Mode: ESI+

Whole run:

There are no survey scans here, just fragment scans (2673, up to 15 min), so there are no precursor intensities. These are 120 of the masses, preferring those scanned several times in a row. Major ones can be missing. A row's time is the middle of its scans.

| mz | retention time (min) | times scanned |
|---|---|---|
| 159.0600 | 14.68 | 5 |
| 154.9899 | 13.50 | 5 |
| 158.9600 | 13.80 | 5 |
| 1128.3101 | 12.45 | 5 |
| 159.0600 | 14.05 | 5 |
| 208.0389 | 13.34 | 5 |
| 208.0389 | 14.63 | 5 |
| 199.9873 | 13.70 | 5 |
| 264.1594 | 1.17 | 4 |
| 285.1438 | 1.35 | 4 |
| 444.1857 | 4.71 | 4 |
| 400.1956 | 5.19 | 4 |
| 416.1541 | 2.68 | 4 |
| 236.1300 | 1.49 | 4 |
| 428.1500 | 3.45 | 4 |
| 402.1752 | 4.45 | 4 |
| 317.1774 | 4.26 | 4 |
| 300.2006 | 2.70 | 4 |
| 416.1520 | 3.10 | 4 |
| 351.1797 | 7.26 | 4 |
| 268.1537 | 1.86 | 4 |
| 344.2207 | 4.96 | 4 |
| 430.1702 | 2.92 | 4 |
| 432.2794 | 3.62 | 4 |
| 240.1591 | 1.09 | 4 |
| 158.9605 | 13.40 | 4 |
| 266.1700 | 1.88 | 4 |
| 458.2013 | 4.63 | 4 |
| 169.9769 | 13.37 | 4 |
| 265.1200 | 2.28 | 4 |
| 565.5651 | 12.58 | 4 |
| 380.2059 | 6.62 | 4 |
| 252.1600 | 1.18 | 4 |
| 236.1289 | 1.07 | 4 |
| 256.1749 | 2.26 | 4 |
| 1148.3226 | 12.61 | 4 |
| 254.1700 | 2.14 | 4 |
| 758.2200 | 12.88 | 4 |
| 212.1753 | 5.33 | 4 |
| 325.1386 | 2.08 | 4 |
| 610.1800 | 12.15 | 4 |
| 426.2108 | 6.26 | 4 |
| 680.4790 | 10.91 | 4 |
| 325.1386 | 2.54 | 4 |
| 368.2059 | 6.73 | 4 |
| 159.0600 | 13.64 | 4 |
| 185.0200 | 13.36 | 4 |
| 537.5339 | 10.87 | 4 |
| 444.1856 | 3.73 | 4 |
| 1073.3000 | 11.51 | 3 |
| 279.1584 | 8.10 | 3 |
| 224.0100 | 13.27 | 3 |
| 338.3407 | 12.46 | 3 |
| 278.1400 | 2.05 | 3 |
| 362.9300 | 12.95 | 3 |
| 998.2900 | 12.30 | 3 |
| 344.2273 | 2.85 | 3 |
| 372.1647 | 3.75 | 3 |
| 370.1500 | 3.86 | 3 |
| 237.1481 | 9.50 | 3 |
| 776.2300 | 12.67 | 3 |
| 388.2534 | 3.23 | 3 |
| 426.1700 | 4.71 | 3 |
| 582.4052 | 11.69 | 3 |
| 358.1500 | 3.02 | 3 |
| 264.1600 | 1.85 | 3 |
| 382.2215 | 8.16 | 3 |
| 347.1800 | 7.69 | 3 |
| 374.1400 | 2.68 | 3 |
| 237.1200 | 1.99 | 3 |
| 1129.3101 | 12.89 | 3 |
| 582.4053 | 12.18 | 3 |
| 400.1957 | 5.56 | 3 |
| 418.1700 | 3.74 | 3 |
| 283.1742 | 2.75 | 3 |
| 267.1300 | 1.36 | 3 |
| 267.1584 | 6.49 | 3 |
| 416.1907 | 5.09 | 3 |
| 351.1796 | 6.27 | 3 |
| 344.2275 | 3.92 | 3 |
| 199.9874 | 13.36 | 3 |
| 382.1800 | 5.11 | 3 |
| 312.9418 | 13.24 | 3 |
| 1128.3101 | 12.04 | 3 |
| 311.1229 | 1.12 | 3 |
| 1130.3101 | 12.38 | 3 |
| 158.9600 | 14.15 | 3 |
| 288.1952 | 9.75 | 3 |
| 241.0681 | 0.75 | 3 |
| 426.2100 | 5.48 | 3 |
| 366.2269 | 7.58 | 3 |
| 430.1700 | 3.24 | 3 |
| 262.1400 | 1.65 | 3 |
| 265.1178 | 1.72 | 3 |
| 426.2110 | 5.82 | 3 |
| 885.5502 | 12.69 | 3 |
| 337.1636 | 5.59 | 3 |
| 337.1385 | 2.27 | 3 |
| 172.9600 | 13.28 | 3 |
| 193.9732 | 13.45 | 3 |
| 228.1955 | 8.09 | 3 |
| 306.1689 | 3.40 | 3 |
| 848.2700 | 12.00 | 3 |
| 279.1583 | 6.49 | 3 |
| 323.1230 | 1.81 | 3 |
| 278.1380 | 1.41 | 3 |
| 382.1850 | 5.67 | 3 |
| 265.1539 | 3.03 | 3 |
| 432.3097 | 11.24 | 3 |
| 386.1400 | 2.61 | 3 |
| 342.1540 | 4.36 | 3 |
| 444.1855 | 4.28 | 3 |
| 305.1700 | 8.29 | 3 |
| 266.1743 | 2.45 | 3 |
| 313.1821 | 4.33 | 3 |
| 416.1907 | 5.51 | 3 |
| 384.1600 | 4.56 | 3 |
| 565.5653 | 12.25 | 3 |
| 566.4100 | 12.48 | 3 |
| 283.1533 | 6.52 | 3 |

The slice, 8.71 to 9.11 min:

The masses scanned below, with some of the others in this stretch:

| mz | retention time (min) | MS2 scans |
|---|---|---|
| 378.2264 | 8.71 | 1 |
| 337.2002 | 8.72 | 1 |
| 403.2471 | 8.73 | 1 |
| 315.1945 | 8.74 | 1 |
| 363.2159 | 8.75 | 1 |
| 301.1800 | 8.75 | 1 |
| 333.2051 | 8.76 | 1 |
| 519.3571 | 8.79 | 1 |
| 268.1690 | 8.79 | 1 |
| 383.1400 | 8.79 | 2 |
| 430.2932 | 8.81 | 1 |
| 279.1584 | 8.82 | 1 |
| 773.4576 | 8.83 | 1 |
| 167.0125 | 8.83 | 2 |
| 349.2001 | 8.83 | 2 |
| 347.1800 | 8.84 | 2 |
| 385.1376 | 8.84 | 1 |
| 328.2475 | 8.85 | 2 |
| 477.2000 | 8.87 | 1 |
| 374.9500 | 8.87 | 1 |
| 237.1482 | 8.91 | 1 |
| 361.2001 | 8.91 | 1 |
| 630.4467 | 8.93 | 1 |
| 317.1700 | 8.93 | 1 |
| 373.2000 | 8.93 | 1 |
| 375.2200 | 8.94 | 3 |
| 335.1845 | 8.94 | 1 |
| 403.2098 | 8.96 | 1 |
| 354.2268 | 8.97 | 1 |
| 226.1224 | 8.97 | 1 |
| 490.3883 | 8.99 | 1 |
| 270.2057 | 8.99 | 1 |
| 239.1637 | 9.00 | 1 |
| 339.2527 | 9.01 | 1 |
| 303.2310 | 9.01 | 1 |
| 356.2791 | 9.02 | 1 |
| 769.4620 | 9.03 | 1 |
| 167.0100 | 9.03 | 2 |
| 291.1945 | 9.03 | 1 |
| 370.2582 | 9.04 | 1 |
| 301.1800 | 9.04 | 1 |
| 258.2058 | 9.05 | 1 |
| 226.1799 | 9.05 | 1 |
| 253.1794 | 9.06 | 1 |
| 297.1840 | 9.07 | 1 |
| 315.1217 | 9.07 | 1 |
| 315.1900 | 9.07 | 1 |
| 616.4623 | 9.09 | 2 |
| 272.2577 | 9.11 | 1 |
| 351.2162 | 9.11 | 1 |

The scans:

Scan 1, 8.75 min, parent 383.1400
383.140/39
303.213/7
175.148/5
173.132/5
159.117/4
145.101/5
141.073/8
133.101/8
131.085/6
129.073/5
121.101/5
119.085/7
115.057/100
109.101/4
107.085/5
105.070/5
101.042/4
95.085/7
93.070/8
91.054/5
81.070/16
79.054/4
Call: Small ions: 173.132 C13H17+, 131.085 C10H11+, 119.085 C9H11+, 95.085 C7H11+, 93.070 C7H9+, 91.054 C7H7+, 81.070 C6H9+. No formula scored well. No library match.

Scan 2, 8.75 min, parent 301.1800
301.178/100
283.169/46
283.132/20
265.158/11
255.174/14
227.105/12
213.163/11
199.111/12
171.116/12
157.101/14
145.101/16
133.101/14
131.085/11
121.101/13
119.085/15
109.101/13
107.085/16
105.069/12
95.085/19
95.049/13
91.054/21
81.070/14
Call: Ion formula probably C19H25O3+. This scan alone may not settle the call.
Fragment ions:
- 81.070 = C6H9+
- 91.054 = C7H7+
- 95.049 = C6H7O+
- 95.085 = C7H11+
- 105.069 = C8H9+
- 107.085 = C8H11+
- 109.101 = C8H13+
- 119.085 = C9H11+
- 131.085 = C10H11+
- 157.101 = C12H13+
- 171.116 = C13H15+
- 199.111 = C14H15O+
- 213.163 = C16H21+
- 227.105 = C15H15O2+
- 255.174 = C18H23O+
- 265.158 = C19H21O+
- 283.169 = C19H23O2+
- 301.178 = C19H25O3+ (precursor)

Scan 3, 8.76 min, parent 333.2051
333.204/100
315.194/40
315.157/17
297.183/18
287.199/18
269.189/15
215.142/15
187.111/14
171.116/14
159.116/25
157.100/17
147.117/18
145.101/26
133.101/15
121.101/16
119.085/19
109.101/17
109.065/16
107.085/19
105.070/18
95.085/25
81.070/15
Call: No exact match. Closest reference: 12,15-dihydroxy-7-methyl-8-oxabicyclo[11.3.0]hexadeca-2,10-dien-9-one, CC1CCCC=CC2CC(O)CC2C(O)C=CC(=O)O1 ([M+H-H2O]+ 263.1642), shifted by +70.0419 (+C4H6O). That gives C20H29O4+. The link is tentative.
Fragment ions:
- 81.070 = C6H9+
- 95.085 = C7H11+
- 105.070 = C8H9+
- 107.085 = C8H11+
- 109.101 = C8H13+
- 119.085 = C9H11+
- 147.117 = C11H15+
- 157.100 = C12H13+
- 159.116 = C12H15+
- 171.116 = C13H15+
- 187.111 = C13H15O+
- 215.142 = C15H19O+
- 269.189 = C19H25O+
- 287.199 = C19H27O2+
- 297.183 = C20H25O2+
- 315.194 = C20H27O3+
- 333.204 = C20H29O4+ (precursor)

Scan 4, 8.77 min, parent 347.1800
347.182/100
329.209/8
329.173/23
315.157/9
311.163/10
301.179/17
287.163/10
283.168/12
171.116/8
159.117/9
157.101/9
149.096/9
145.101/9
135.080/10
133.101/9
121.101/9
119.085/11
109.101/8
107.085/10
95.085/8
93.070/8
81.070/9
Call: Small ions: 171.116 C13H15+, 159.117 C12H15+, 157.101 C12H13+, 149.096 C10H13O+, 135.080 C9H11O+, 119.085 C9H11+, 109.101 C8H13+, 107.085 C8H11+, 95.085 C7H11+, 93.070 C7H9+, 81.070 C6H9+. No formula scored well. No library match.

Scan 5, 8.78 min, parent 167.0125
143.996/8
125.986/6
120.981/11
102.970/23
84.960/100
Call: Likely inorganic or metal-containing ion.

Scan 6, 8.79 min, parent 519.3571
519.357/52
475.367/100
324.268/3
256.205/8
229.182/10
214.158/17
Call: Ion C33H47N2O3+, likely [M+H]+ of C33H46N2O3; structure open.
Fragment ions:
- 214.158 = C15H20N+
- 229.182 = C16H23N+•
- 256.205 = C18H26N+
- 475.367 = C32H47N2O+
- 519.357 = C33H47N2O3+ (precursor)

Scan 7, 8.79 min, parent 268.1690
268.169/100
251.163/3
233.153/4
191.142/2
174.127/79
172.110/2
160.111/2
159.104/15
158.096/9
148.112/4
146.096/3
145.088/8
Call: Ion C18H22NO+, likely [M+H]+ of C18H21NO; structure open.
Fragment ions:
- 146.096 = C10H12N+
- 148.112 = C10H14N+
- 158.096 = C11H12N+
- 159.104 = C11H13N+•
- 174.127 = C12H16N+
- 268.169 = C18H22NO+ (precursor)

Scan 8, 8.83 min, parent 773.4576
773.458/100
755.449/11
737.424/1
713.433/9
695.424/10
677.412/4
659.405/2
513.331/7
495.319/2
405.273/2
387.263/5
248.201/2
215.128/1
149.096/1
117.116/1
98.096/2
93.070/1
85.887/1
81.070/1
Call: Precursor loses H2O to 755.449. Small ions: 149.096 C10H13O+, 98.096 C6H12N+, 93.070 C7H9+. No formula scored well. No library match.

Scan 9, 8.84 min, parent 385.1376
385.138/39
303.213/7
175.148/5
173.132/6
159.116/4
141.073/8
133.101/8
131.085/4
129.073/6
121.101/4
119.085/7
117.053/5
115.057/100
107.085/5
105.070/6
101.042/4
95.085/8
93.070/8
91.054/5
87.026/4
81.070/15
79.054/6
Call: Small ions: 173.132 C13H17+, 119.085 C9H11+, 105.070 C8H9+, 95.085 C7H11+, 93.070 C7H9+, 91.054 C7H7+, 81.070 C6H9+, 79.054 C6H7+. Ranked ion formulas (unconfirmed): C23H26ClOS+, score 0.10. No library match.

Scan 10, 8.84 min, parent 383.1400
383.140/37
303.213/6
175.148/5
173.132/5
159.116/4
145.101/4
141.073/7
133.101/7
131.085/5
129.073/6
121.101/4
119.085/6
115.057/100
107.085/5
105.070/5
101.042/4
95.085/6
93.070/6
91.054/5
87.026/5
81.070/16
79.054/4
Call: Small ions: 173.132 C13H17+, 119.085 C9H11+, 95.085 C7H11+, 93.070 C7H9+, 81.070 C6H9+. No formula scored well. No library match.

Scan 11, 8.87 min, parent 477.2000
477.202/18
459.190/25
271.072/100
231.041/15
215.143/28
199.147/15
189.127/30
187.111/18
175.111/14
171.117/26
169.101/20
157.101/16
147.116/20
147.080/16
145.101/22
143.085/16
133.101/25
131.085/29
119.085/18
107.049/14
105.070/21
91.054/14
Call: Precursor loses H2O to 459.190. Small ions: 171.117 C13H15+, 169.101 C13H13+, 157.101 C12H13+, 147.116 C11H15+, 143.085 C11H11+, 131.085 C10H11+, 119.085 C9H11+, 107.049 C7H7O+, 105.070 C8H9+, 91.054 C7H7+. Ranked ion formulas (unconfirmed): C19H33N4O8S+, score 0.30. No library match.

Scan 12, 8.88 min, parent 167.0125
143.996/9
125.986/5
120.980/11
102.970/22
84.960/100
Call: Likely inorganic or metal-containing ion.

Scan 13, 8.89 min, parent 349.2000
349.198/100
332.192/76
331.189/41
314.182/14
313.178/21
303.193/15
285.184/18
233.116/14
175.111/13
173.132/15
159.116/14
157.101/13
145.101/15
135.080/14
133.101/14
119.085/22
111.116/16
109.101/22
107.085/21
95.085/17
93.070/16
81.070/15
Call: Ion C20H29O5+, likely [M+H]+ of C20H28O5; structure open.
Fragment ions:
- 81.070 = C6H9+
- 93.070 = C7H9+
- 95.085 = C7H11+
- 107.085 = C8H11+
- 109.101 = C8H13+
- 111.116 = C8H15+
- 119.085 = C9H11+
- 135.080 = C9H11O+
- 157.101 = C12H13+
- 159.116 = C12H15+
- 173.132 = C13H17+
- 175.111 = C12H15O+
- 233.116 = C14H17O3+
- 285.184 = C19H25O2+
- 303.193 = C19H27O3+
- 313.178 = C20H25O3+
- 331.189 = C20H27O4+
- 349.198 = C20H29O5+ (precursor)

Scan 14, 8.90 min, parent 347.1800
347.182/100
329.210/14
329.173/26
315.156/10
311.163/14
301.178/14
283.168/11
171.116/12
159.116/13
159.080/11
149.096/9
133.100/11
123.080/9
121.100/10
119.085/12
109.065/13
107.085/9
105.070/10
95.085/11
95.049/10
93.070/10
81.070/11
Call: Small ions: 171.116 C13H15+, 159.116 C12H15+, 149.096 C10H13O+, 123.080 C8H11O+, 119.085 C9H11+, 109.065 C7H9O+, 107.085 C8H11+, 105.070 C8H9+, 95.085 C7H11+, 95.049 C6H7O+, 93.070 C7H9+, 81.070 C6H9+. No formula scored well. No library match.

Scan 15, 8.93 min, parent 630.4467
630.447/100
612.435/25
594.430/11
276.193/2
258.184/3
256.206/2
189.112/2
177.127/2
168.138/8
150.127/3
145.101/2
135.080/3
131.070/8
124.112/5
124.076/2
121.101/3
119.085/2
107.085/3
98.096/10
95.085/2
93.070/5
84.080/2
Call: Ion C36H60N3O6+, likely [M+H]+ of C36H59N3O6; structure open.
Fragment ions:
- 84.080 = C5H10N+
- 93.070 = C7H9+
- 95.085 = C7H11+
- 98.096 = C6H12N+
- 107.085 = C8H11+
- 119.085 = C9H11+
- 124.076 = C7H10NO+
- 124.112 = C8H14N+
- 131.070 = C6H11O3+
- 135.080 = C9H11O+
- 150.127 = C10H16N+
- 168.138 = C10H18NO+
- 177.127 = C12H17O+
- 189.112 = C9H17O4+
- 256.206 = C18H26N+
- 258.184 = C17H24NO+
- 612.435 = C36H58N3O5+
- 630.447 = C36H60N3O6+ (precursor)

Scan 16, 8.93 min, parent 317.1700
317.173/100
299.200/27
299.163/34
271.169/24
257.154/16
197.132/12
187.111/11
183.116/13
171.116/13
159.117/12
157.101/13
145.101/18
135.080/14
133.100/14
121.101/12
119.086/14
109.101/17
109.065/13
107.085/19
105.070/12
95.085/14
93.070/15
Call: Small ions: 159.117 C12H15+, 135.080 C9H11O+, 119.086 C9H11+, 109.101 C8H13+, 109.065 C7H9O+, 107.085 C8H11+, 105.070 C8H9+, 95.085 C7H11+, 93.070 C7H9+. No formula scored well. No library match.

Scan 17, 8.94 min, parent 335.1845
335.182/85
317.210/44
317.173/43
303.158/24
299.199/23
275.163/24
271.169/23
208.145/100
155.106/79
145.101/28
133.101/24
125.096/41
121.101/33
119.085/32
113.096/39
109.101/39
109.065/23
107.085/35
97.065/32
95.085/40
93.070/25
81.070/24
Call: Precursor loses H2O to 317.173, CH4O to 303.158, C2H4O2 to 275.163, CH2O2 + H2O to 271.169. Small ions: 155.106 C9H15O2+, 125.096 C8H13O+, 119.085 C9H11+, 113.096 C7H13O+, 109.101 C8H13+, 109.065 C7H9O+, 107.085 C8H11+, 97.065 C6H9O+, 95.085 C7H11+, 93.070 C7H9+, 81.070 C6H9+. No formula scored well. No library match.

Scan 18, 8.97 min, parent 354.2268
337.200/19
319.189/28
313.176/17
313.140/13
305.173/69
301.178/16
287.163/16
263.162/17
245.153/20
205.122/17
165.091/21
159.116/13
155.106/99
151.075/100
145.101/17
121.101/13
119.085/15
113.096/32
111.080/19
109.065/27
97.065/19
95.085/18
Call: Ion C19H32NO5+, likely [M+NH4]+ of C19H28O5; structure open.
Fragment ions:
- 95.085 = C7H11+
- 97.065 = C6H9O+
- 109.065 = C7H9O+
- 111.080 = C7H11O+
- 113.096 = C7H13O+
- 119.085 = C9H11+
- 151.075 = C9H11O2+
- 155.106 = C9H15O2+
- 159.116 = C12H15+
- 165.091 = C10H13O2+
- 205.122 = C13H17O2+
- 245.153 = C16H21O2+
- 263.162 = C16H23O3+
- 287.163 = C18H23O3+
- 301.178 = C19H25O3+
- 305.173 = C18H25O4+
- 319.189 = C19H27O4+
- 337.200 = C19H29O5+

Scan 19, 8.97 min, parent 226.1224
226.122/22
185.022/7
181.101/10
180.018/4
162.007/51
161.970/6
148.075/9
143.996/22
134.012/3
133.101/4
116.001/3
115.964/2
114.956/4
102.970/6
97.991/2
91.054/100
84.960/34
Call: Ion formula probably C15H16NO+.

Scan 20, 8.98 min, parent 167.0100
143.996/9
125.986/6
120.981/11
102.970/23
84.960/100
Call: Probably not a sample metabolite as such: calcium adduct ion, CaC3H8N2O2Na+.

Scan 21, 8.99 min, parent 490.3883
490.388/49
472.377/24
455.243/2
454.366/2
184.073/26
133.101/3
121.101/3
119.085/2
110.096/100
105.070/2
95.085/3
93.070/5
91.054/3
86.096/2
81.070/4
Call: Ion formula C30H52NO4+; adduct and structure open.
Fragment ions:
- 93.070 = C7H9+
- 110.096 = C7H12N+
- 472.377 = C30H50NO3+
- 490.388 = C30H52NO4+ (precursor)

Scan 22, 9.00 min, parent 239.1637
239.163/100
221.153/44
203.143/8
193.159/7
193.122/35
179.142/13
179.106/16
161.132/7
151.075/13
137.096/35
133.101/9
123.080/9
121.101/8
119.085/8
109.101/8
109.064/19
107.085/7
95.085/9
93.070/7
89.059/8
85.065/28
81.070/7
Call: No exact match. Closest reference: 5-hydroxyculmorin, CC1(C)C(O)CCC2(C)C3C(O)CC2(C)C(O)C31 ([M+H-H2O]+ 237.1849), shifted by +1.9793 (+O -CH2). That gives C14H23O3+. Treat the relationship as a lead only.
Fragment ions:
- 81.070 = C6H9+
- 85.065 = C5H9O+
- 93.070 = C7H9+
- 95.085 = C7H11+
- 107.085 = C8H11+
- 109.064 = C7H9O+
- 109.101 = C8H13+
- 119.085 = C9H11+
- 123.080 = C8H11O+
- 137.096 = C9H13O+
- 151.075 = C9H11O2+
- 161.132 = C12H17+
- 179.106 = C11H15O2+
- 179.142 = C12H19O+
- 193.159 = C13H21O+
- 203.143 = C14H19O+
- 221.153 = C14H21O2+
- 239.163 = C14H23O3+ (precursor)

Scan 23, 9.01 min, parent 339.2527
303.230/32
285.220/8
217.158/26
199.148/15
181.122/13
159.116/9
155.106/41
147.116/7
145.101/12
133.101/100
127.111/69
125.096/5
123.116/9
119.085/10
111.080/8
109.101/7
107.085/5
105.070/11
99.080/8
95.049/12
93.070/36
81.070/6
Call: Ion C20H35O4+, likely [M+H]+ of C20H34O4; structure open.
Fragment ions:
- 81.070 = C6H9+
- 93.070 = C7H9+
- 95.049 = C6H7O+
- 99.080 = C6H11O+
- 105.070 = C8H9+
- 107.085 = C8H11+
- 109.101 = C8H13+
- 111.080 = C7H11O+
- 119.085 = C9H11+
- 123.116 = C9H15+
- 125.096 = C8H13O+
- 127.111 = C8H15O+
- 147.116 = C11H15+
- 155.106 = C9H15O2+
- 159.116 = C12H15+
- 181.122 = C11H17O2+
- 285.220 = C20H29O+
- 303.230 = C20H31O2+

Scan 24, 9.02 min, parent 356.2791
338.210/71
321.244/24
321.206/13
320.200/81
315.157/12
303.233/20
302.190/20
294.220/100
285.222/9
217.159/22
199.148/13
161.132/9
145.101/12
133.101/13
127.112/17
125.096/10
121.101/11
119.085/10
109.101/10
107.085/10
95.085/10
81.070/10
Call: Appears at about the same time as scan 23, and together they fit one molecule, C20H34O4, as [M+H]+ there and [M+NH4]+ here. So this ion is probably C20H38NO4+.

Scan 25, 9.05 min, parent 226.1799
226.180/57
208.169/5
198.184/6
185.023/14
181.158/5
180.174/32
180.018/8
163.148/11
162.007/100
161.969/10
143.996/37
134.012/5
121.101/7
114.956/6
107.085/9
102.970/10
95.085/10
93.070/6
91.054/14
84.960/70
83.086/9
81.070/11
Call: Ion formula probably C13H24NO2+. Much of the strong signal is not assigned to this ion.

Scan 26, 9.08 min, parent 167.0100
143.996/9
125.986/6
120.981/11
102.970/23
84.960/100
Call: Probably not a sample metabolite as such: calcium adduct ion, CaC3H8N2O2Na+.

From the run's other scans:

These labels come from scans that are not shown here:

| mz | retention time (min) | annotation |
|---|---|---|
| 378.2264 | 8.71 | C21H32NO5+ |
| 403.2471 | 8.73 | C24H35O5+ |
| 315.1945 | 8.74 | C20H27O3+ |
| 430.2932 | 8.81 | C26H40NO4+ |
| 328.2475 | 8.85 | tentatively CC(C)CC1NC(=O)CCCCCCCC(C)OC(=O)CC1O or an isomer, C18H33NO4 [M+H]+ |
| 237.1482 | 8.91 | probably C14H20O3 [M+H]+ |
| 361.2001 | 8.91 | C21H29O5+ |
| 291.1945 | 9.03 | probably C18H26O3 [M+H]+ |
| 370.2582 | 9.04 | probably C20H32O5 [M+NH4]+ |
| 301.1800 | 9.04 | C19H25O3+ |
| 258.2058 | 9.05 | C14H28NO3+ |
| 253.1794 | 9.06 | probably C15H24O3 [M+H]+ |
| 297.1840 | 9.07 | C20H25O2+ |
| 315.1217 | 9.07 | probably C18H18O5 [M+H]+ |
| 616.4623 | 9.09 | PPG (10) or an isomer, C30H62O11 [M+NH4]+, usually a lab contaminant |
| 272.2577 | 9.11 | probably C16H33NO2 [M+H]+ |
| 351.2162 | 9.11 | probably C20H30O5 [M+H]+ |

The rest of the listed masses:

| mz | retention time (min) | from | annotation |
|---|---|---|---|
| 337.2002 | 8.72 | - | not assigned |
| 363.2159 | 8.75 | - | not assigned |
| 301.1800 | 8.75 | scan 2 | tentatively C19H25O3+ |
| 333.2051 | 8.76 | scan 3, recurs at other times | C20H29O4+ (perhaps background, or a peak's tail) |
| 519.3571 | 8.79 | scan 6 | probably C33H46N2O3 [M+H]+ |
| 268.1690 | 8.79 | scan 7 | probably C18H21NO [M+H]+ |
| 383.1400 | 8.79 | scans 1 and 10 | not assigned |
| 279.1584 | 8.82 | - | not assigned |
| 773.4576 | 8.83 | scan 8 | not assigned |
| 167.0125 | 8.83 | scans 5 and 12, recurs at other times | probably an inorganic or metal-containing ion (perhaps background, or a peak's tail) |
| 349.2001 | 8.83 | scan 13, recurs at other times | probably C20H28O5 [M+H]+ (perhaps background, or a peak's tail) |
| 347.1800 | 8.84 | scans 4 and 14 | not assigned |
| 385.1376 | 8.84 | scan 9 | not assigned |
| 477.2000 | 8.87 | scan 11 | not assigned |
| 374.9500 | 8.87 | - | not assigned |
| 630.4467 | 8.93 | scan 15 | probably C36H59N3O6 [M+H]+ |
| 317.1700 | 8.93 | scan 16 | not assigned |
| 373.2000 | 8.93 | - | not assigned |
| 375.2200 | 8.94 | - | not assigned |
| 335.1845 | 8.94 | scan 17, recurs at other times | not assigned (perhaps background, or a peak's tail) |
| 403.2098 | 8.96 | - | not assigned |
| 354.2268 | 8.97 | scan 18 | probably C19H28O5 [M+NH4]+ |
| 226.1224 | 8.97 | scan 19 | tentatively C15H16NO+ |
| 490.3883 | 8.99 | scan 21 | C30H52NO4+ |
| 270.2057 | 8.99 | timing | probably [M+NH4]+ of the molecule that gives 253.1794 (C15H24O3) |
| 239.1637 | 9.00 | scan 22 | C14H23O3+ |
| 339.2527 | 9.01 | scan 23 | probably C20H34O4 [M+H]+ |
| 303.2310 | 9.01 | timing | probably [M+H-2H2O]+ of the molecule that gives 339.2527 (C20H34O4) |
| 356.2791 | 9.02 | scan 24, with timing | probably [M+NH4]+ of the molecule that gives 339.2527 (C20H34O4) |
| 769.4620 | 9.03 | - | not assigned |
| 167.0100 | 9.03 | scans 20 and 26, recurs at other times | probably a calcium adduct ion (perhaps background, or a peak's tail) |
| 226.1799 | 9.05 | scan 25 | tentatively C13H24NO2+ (the spectrum may be mixed) |
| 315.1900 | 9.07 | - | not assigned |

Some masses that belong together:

- At 9.01 min, 3 masses probably come from one molecule, C20H34O4: 339.2527 [M+H]+, 356.2791 [M+NH4]+ and 303.2310 [M+H-2H2O]+.
- At 9.06 min, 2 masses probably come from one molecule, C15H24O3: 253.1794 [M+H]+ and 270.2057 [M+NH4]+.